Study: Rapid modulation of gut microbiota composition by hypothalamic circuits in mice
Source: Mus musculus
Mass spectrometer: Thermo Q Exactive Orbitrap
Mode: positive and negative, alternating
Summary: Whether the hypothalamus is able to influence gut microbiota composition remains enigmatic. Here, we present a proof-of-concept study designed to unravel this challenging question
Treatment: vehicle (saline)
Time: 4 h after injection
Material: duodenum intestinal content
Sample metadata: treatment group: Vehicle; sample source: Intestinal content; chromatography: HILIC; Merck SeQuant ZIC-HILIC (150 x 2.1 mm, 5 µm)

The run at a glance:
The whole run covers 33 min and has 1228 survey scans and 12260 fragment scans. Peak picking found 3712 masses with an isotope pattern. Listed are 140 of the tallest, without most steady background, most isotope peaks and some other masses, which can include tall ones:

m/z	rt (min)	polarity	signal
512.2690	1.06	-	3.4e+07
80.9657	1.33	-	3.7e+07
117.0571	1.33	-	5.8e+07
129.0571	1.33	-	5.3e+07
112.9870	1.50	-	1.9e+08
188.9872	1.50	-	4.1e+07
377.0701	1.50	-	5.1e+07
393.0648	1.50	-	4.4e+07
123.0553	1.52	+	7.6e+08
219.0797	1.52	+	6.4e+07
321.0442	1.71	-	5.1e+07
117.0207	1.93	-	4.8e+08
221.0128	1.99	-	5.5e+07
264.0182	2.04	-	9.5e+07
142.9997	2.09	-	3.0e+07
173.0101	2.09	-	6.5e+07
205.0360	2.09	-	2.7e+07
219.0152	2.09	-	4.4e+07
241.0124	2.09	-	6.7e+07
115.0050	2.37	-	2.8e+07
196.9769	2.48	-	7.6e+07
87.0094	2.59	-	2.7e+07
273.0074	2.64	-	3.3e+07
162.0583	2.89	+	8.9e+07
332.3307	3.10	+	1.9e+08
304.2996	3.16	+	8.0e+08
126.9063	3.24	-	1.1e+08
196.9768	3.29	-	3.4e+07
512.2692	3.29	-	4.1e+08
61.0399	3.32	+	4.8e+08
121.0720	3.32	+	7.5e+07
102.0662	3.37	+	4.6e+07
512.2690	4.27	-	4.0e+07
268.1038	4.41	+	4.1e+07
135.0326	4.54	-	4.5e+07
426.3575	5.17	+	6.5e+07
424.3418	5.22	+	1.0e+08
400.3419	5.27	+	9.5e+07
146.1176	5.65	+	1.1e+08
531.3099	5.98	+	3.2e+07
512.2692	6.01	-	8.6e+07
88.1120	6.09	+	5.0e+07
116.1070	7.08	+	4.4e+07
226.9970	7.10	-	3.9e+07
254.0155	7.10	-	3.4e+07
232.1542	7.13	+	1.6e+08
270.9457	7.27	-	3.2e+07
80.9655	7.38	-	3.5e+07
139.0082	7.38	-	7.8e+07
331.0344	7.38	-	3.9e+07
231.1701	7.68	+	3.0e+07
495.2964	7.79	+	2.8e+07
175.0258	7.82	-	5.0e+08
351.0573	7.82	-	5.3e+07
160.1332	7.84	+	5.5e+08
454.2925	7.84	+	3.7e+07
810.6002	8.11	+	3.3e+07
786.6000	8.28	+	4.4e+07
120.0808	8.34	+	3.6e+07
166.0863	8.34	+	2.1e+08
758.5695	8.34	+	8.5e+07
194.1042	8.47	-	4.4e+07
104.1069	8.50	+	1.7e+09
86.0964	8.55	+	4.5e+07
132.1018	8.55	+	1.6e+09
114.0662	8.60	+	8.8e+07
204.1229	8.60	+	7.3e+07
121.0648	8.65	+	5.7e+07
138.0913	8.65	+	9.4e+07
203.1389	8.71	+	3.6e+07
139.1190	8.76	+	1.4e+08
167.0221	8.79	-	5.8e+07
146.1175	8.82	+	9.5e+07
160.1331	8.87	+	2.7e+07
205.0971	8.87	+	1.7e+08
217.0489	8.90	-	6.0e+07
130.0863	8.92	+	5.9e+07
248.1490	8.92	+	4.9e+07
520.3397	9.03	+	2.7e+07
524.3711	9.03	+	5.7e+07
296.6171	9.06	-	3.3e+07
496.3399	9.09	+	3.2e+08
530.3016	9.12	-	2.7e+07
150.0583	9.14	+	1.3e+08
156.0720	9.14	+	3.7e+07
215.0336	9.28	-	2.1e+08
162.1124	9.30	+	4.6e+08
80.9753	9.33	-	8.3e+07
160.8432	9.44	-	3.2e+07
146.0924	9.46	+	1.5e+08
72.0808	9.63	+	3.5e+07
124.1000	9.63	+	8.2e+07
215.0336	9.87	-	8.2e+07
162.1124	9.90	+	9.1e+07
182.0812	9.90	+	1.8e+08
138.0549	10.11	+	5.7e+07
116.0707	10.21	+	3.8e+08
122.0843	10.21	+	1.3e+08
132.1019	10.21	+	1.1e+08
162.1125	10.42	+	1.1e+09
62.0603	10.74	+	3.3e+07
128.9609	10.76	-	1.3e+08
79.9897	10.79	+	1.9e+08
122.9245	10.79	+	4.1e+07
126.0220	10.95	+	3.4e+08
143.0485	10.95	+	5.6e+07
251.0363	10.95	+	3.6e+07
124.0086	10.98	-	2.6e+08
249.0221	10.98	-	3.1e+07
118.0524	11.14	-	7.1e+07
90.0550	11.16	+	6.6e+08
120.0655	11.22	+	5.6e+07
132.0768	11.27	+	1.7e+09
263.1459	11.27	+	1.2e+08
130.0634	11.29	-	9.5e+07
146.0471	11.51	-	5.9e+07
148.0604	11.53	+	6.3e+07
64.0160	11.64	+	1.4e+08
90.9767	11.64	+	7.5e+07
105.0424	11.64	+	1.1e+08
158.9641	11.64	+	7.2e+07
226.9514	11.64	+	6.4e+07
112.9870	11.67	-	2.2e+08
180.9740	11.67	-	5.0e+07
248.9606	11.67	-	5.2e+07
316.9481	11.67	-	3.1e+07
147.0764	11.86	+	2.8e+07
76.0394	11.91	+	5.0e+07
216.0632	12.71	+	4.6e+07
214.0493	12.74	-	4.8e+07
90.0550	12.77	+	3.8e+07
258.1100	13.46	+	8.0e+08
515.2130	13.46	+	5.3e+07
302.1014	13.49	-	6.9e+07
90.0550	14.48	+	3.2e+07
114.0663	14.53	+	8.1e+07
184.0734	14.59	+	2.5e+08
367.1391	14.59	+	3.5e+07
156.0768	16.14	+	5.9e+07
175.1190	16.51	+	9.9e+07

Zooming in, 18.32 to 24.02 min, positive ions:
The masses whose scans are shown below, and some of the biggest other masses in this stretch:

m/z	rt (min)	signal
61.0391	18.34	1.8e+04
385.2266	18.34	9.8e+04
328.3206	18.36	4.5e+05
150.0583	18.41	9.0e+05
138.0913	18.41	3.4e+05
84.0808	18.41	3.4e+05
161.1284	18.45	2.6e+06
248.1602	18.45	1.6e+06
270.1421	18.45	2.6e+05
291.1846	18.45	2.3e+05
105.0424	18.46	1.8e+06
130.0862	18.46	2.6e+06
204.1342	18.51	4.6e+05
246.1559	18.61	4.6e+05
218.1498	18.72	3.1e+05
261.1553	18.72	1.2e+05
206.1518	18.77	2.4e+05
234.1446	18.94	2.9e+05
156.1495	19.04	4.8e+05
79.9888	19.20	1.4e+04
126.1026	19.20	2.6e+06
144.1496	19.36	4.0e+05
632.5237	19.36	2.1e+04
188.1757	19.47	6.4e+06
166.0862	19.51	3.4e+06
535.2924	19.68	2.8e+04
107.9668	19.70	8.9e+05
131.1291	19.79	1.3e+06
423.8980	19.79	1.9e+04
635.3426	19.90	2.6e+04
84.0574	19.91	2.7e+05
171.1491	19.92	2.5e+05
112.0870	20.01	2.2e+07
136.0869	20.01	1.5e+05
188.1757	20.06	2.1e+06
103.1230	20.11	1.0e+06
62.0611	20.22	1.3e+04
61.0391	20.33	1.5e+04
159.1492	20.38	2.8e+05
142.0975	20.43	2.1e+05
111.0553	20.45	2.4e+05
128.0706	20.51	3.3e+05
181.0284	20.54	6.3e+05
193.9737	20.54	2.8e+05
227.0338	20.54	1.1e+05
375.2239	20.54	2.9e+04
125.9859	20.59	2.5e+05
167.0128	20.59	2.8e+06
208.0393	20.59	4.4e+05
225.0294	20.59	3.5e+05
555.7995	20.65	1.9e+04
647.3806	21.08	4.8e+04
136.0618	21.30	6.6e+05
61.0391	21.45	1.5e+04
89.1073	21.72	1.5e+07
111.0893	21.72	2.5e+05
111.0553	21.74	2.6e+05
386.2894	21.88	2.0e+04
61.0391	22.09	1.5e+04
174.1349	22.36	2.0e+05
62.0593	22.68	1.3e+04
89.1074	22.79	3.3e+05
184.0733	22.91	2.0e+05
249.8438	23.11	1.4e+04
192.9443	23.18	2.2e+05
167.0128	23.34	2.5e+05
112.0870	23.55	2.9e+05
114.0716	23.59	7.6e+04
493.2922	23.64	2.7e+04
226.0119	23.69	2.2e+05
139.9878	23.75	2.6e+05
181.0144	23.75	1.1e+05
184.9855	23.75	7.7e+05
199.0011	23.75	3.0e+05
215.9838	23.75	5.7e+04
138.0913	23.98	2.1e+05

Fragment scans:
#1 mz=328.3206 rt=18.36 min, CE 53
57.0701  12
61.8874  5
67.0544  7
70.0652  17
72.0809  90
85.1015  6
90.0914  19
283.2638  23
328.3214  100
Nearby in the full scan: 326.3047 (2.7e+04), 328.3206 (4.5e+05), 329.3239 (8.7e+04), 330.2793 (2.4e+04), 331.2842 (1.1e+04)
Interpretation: Likely formula C20H41NO2 ([M+H]+, ion C20H42NO2+).
Possible structures for C20H41NO2 [M+H]+ (probability):
- 2-(dimethylamino)ethyl hexadecanoate, CCCCCCCCCCCCCCCC(=O)OCCN(C)C, p=16%
- 1-(dimethylamino)ethyl hexadecanoate, CCCCCCCCCCCCCCCC(=O)OC(C)N(C)C, p=9%
- not listed, p=75%

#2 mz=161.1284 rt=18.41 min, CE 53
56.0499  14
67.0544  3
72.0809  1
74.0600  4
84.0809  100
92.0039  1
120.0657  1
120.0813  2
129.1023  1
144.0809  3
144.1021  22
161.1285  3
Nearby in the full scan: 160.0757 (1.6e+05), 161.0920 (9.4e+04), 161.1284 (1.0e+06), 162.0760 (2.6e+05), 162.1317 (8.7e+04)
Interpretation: The ion is C7H17N2O2+.

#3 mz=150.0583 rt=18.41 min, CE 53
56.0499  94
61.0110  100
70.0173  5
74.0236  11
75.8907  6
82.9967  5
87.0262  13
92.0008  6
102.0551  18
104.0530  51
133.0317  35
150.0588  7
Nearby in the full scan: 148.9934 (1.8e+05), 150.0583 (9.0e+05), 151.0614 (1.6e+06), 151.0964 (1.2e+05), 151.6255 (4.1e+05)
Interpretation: Neutral losses: CH2O2 (formic acid (or H2O + CO)) to 104.0530. C5H11NO2S, seen as [M+H]+. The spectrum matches Methionine, CSCCC(N)C(=O)O (MSI level 2).

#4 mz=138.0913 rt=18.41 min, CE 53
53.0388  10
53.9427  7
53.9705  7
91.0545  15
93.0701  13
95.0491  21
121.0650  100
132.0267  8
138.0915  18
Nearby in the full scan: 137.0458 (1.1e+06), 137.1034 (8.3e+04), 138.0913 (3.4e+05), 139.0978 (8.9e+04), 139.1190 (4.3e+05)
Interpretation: The ion is C8H12NO+. Likely class: Benzene and substituted derivatives.

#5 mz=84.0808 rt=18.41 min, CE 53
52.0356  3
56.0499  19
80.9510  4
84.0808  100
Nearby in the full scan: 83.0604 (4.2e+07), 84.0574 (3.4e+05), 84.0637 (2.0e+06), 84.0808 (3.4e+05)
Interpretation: The ion is C5H10N+. Possibly formed in the source.

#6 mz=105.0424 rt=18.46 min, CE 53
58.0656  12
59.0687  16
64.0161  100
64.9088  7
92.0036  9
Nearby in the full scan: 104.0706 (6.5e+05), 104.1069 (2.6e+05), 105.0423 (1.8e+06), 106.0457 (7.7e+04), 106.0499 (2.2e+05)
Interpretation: The ion is C4H6N2Na+. Another ion of the same compound would help confirm this.

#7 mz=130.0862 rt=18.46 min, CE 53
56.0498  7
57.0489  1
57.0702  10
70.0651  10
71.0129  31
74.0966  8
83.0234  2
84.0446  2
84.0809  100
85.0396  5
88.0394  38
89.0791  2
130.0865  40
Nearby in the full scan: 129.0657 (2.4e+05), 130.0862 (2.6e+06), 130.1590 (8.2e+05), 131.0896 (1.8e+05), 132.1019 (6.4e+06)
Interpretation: The ion is C6H12NO2+. Likely class: Carboxylic acids and derivatives. Possibly formed in the source.

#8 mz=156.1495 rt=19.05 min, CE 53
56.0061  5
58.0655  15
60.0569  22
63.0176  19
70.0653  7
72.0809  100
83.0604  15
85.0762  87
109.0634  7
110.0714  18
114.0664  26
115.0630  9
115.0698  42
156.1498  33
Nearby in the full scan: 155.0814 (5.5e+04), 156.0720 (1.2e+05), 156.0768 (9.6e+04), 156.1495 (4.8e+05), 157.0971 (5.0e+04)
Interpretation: Likely formula C8H17N3 ([M+H]+, ion C8H18N3+).

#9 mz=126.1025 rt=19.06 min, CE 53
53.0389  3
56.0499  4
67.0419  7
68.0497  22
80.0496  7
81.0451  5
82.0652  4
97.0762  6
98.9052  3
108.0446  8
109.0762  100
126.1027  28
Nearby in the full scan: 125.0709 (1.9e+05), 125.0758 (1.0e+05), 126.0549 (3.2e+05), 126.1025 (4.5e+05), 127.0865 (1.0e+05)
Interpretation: Likely formula C6H11N3 ([M+H]+, ion C6H12N3+).

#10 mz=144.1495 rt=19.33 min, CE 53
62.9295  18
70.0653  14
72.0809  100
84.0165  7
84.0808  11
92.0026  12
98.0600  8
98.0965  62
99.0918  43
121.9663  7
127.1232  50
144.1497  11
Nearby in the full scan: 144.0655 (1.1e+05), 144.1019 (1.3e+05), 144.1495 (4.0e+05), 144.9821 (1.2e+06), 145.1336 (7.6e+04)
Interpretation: Peaks explained: 127.1232 C7H15N2+, 98.0965 C6H12N+, 72.0809 C4H10N+. Likely formula C7H17N3 ([M+H]+, ion C7H18N3+). Likely class: Organonitrogen compounds.
Possible structures for C7H17N3 [M+H]+ (probability):
- N'-(3-iminopropyl)butane-1,4-diamine, N=CCCNCCCCN, p=44%
- not listed, p=56%

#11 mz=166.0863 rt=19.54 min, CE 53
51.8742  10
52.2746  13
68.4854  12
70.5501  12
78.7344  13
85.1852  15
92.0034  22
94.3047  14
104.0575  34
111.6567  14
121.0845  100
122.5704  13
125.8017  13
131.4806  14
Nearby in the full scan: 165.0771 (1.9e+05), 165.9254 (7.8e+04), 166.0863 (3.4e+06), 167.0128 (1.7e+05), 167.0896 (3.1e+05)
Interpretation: Best ion formula, uncertain: C9H12NO2+. Some main peaks are unassigned, so the spectrum may be mixed.

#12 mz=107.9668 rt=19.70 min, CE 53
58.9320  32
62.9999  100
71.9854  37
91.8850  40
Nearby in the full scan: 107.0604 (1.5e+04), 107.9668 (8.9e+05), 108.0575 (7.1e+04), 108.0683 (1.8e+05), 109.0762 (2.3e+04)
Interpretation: Likely inorganic or metal-containing ion.

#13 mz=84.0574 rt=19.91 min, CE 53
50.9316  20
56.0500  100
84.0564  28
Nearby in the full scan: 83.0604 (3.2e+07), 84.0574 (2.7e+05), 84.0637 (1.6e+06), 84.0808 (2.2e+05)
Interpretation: Likely formula C3H5N3 ([M+H]+, ion C3H6N3+). The spectrum may be mixed.

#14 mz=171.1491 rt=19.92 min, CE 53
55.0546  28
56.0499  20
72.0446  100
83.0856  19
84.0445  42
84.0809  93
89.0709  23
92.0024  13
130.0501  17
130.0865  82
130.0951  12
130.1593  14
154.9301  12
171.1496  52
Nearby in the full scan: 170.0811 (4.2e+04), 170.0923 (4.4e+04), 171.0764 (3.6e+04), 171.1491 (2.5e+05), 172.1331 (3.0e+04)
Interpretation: Fragments: 84.0809 C5H10N+, 84.0445 C4H6NO+, 72.0446 C3H6NO+. The ion is C9H19N2O+.
Possible structures for C9H18N2O [M+H]+ (probability):
- 3-Cyclohexyl-1,1-dimethylurea, CN(C)C(=O)NC1CCCCC1, p=17%
- not listed, p=83%

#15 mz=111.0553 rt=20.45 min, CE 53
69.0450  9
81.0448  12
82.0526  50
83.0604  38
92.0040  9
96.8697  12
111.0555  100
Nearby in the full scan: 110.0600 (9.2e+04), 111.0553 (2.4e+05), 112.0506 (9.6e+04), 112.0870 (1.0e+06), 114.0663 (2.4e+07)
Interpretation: Likely formula C5H6N2O ([M+H]+, ion C5H7N2O+). Likely class: Azoles.
Possible structures for C5H6N2O [M+H]+ (probability):
- Imidazole-4-acetaldehyde, O=CCc1c[nH]cn1, p=30%
- 2-(1H-imidazol-2-yl)ethenol, OC=Cc1ncc[nH]1, p=8%
- 1,2-dihydropyrazine-2-carbaldehyde, O=CC1C=NC=CN1, p=5%
- not listed, p=57%

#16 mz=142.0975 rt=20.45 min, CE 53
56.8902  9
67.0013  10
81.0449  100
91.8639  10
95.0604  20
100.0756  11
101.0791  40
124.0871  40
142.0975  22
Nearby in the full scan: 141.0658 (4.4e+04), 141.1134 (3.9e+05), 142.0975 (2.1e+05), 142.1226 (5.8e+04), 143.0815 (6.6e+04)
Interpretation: Tentatively Histidinol, NC(CO)Cc1c[nH]cn1 (C6H11N3O, [M+H]+). The spectrum may be mixed.
Possible structures for C6H11N3O [M+H]+ (probability):
- Histidinol, NC(CO)Cc1c[nH]cn1, p=55%
- not listed, p=45%

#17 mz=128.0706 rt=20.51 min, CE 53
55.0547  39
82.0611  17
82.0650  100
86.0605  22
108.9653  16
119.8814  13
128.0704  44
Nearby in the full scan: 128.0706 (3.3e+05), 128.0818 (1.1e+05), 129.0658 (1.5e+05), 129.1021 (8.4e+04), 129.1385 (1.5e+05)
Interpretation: Assigned ions: 86.0605 C4H8NO+, 82.0650 C5H8N+, 55.0547 C4H7+. The ion is C6H10NO2+.
Possible structures (probability):
- 5-Methylfurfural, Cc1ccc(C=O)o1 as [M+NH4]+, p=28%
- 2,3,4,5-tetrahydropyridine-2-carboxylic acid, O=C(O)C1CCCC=N1 as [M+H]+, p=8%
- 2-amino-3-methylidenepent-4-enoic acid, C=CC(=C)C(N)C(=O)O as [M+H]+, p=3%
- not listed, p=61%

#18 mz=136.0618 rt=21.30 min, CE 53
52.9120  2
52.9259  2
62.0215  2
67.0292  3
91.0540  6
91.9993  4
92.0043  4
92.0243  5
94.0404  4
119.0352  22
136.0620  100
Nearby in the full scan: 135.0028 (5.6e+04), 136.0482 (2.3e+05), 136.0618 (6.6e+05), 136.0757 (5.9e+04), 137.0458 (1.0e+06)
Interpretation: The ion is C5H6N5+. This scan alone may not settle the call.

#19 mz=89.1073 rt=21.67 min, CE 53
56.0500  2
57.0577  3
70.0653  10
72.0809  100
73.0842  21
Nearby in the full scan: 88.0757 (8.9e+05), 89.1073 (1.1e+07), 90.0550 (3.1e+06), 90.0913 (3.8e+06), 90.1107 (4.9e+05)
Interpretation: The ion is C4H13N2+.
Possible structures for C4H12N2 [M+H]+ (probability):
- 1,1-Dimethylethylenediamine, CN(C)CCN, p=49%
- Putrescine, NCCCCN, p=7%
- not listed, p=44%

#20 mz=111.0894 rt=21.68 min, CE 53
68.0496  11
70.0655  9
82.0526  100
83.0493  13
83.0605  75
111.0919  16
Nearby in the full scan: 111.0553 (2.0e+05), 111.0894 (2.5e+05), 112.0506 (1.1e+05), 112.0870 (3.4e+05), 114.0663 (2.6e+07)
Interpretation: The ion is C4H12N2Na+. Another ion of the same compound would help confirm this. The spectrum may be mixed.

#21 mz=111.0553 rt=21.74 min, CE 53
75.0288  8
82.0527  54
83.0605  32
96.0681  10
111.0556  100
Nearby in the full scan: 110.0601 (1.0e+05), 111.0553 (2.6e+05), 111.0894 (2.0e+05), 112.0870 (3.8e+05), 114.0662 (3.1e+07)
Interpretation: The ion is C5H7N2O+.
Possible structures for C5H6N2O [M+H]+ (probability):
- Imidazole-4-acetaldehyde, O=CCc1c[nH]cn1, p=11%
- not listed, p=89%

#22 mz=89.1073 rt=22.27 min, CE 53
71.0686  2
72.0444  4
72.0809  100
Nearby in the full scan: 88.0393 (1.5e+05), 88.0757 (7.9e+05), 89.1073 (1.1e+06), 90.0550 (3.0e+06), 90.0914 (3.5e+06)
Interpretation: C4H12N2, seen as [M+H]+; assigned to Putrescine, NCCCCN.
Possible structures for C4H12N2 [M+H]+ (probability):
- Putrescine, NCCCCN, p=91%
- not listed, p=9%

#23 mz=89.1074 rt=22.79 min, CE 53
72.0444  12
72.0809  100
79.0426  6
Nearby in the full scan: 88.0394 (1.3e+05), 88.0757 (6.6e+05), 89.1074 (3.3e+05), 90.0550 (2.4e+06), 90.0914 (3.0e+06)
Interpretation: Likely formula C4H12N2 ([M+H]+, ion C4H13N2+).
Possible structures for C4H12N2 [M+H]+ (probability):
- Putrescine, NCCCCN, p=30%
- not listed, p=70%

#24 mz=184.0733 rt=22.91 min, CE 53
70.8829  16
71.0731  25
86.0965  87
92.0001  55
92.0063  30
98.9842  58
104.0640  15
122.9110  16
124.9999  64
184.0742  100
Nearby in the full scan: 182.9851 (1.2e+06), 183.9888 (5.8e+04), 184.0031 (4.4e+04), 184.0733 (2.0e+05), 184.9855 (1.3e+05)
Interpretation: [M]+ of C5H15NO4P, probably Phosphocholine, C[N+](C)(C)CCOP(=O)([O-])O. The spectrum may be mixed.
Possible structures for C5H14NO4P [M]+ (probability):
- Phosphocholine, C[N+](C)(C)CCOP(=O)([O-])O, p=89%
- not listed, p=11%

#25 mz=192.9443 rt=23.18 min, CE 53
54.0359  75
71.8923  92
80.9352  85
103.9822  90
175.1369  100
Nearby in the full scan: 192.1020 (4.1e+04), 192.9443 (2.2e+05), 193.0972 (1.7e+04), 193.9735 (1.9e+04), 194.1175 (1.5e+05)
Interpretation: Likely inorganic or metal-containing ion.

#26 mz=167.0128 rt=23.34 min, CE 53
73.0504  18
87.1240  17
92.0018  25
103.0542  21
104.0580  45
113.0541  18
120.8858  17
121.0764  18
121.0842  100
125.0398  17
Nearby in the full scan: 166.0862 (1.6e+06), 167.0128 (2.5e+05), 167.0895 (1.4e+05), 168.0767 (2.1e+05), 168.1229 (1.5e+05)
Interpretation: Not annotated.

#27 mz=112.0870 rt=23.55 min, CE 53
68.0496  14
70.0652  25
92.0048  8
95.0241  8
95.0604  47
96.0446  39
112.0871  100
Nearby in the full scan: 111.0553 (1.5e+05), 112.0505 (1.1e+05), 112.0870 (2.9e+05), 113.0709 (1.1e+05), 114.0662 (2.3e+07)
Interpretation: Fragment formulas: 95.0604 C5H7N2+, 70.0652 C4H8N+, 68.0496 C4H6N+. Likely formula C5H9N3 ([M+H]+, ion C5H10N3+).
Possible structures for C5H9N3 [M+H]+ (probability):
- 2,5-dihydropyrrole-1-carboximidamide, N=C(N)N1CC=CC1, p=15%
- 5-imino-3,4-dihydro-2H-pyridin-6-amine, N=C1CCCN=C1N, p=6%
- not listed, p=79%

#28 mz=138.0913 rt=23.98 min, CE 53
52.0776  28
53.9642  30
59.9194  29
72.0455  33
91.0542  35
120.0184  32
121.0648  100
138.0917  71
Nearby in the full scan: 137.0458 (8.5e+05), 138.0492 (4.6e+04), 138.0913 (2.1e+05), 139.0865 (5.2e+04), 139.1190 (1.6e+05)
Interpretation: The ion is C8H12NO+.

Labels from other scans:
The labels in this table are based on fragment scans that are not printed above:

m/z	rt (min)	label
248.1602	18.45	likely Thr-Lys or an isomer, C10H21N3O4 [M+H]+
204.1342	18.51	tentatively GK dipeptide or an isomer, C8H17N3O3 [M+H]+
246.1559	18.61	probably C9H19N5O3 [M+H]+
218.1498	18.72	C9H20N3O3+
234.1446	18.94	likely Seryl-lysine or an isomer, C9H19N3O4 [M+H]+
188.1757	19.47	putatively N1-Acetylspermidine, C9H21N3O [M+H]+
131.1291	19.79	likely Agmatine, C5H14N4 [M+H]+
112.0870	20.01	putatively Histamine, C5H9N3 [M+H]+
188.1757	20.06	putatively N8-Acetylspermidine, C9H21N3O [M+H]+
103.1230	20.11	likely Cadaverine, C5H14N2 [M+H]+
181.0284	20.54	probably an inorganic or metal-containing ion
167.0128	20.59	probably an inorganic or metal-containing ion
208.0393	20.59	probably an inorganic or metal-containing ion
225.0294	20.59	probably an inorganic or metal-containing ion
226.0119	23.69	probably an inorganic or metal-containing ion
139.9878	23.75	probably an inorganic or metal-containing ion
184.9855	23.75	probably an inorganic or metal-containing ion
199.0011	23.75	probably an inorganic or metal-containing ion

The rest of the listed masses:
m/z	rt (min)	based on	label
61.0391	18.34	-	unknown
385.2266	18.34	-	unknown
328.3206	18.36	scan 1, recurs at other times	probably C20H41NO2 [M+H]+ (perhaps background, or a peak's tail)
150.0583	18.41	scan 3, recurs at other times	putatively Methionine, C5H11NO2S [M+H]+ (perhaps background, or a peak's tail)
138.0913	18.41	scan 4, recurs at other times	C8H12NO+ (perhaps background, or a peak's tail)
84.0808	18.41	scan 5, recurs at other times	C5H10N+ (perhaps background, or a peak's tail)
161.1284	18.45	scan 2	C7H17N2O2+
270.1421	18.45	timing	probably [M+Na]+ of the molecule that gives 248.1602 (likely Thr-Lys or an isomer)
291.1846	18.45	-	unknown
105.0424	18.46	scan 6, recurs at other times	probably C4H6N2Na+ (perhaps background, or a peak's tail)
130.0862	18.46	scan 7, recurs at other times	C6H12NO2+ (perhaps background, or a peak's tail)
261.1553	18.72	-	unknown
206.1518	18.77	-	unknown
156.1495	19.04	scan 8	probably C8H17N3 [M+H]+
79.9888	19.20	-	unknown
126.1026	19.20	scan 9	probably C6H11N3 [M+H]+
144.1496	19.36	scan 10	probably C7H17N3 [M+H]+
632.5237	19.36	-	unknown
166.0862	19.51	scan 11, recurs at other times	tentatively C9H12NO2+ (the spectrum may be mixed) (perhaps background, or a peak's tail)
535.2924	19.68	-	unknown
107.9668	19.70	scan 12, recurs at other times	probably an inorganic or metal-containing ion (perhaps background, or a peak's tail)
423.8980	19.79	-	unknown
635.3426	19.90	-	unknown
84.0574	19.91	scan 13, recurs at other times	probably C3H5N3 [M+H]+ (the spectrum may be mixed) (perhaps background, or a peak's tail)
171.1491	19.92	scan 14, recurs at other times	C9H19N2O+ (perhaps background, or a peak's tail)
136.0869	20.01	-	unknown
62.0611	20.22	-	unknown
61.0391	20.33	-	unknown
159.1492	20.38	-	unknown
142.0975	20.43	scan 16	tentatively Histidinol, C6H11N3O [M+H]+ (the spectrum may be mixed)
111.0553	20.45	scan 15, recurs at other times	probably C5H6N2O [M+H]+ (perhaps background, or a peak's tail)
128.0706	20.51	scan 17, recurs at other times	C6H10NO2+ (perhaps background, or a peak's tail)
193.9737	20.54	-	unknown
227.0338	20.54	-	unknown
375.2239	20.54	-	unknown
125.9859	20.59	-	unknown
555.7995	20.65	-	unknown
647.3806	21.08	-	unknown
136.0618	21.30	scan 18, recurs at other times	probably C5H6N5+ (perhaps background, or a peak's tail)
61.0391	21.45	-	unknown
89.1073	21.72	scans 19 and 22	Putrescine, C4H12N2 [M+H]+
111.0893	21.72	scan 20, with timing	probably [M+Na]+ of the molecule that gives 89.1073 (Putrescine)
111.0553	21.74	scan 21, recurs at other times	C5H7N2O+ (perhaps background, or a peak's tail)
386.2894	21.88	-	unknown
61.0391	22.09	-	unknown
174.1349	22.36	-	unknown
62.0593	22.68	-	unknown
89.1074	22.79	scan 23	probably C4H12N2 [M+H]+
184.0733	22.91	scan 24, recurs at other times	likely Phosphocholine, C5H15NO4P [M]+ (the spectrum may be mixed) (perhaps background, or a peak's tail)
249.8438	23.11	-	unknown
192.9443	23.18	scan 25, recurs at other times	probably an inorganic or metal-containing ion (perhaps background, or a peak's tail)
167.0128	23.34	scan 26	unknown
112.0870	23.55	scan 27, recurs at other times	probably C5H9N3 [M+H]+ (perhaps background, or a peak's tail)
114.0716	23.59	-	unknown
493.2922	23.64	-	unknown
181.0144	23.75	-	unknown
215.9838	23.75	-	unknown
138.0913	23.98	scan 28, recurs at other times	probably C8H12NO+ (perhaps background, or a peak's tail)

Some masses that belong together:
- At 18.45 min, 2 masses probably come from one molecule, likely Thr-Lys or an isomer (C10H21N3O4): 248.1602 [M+H]+ and 270.1421 [M+Na]+.
- At 21.72 min, 2 masses probably come from one molecule, Putrescine (C4H12N2): 89.1073 [M+H]+ and 111.0893 [M+Na]+.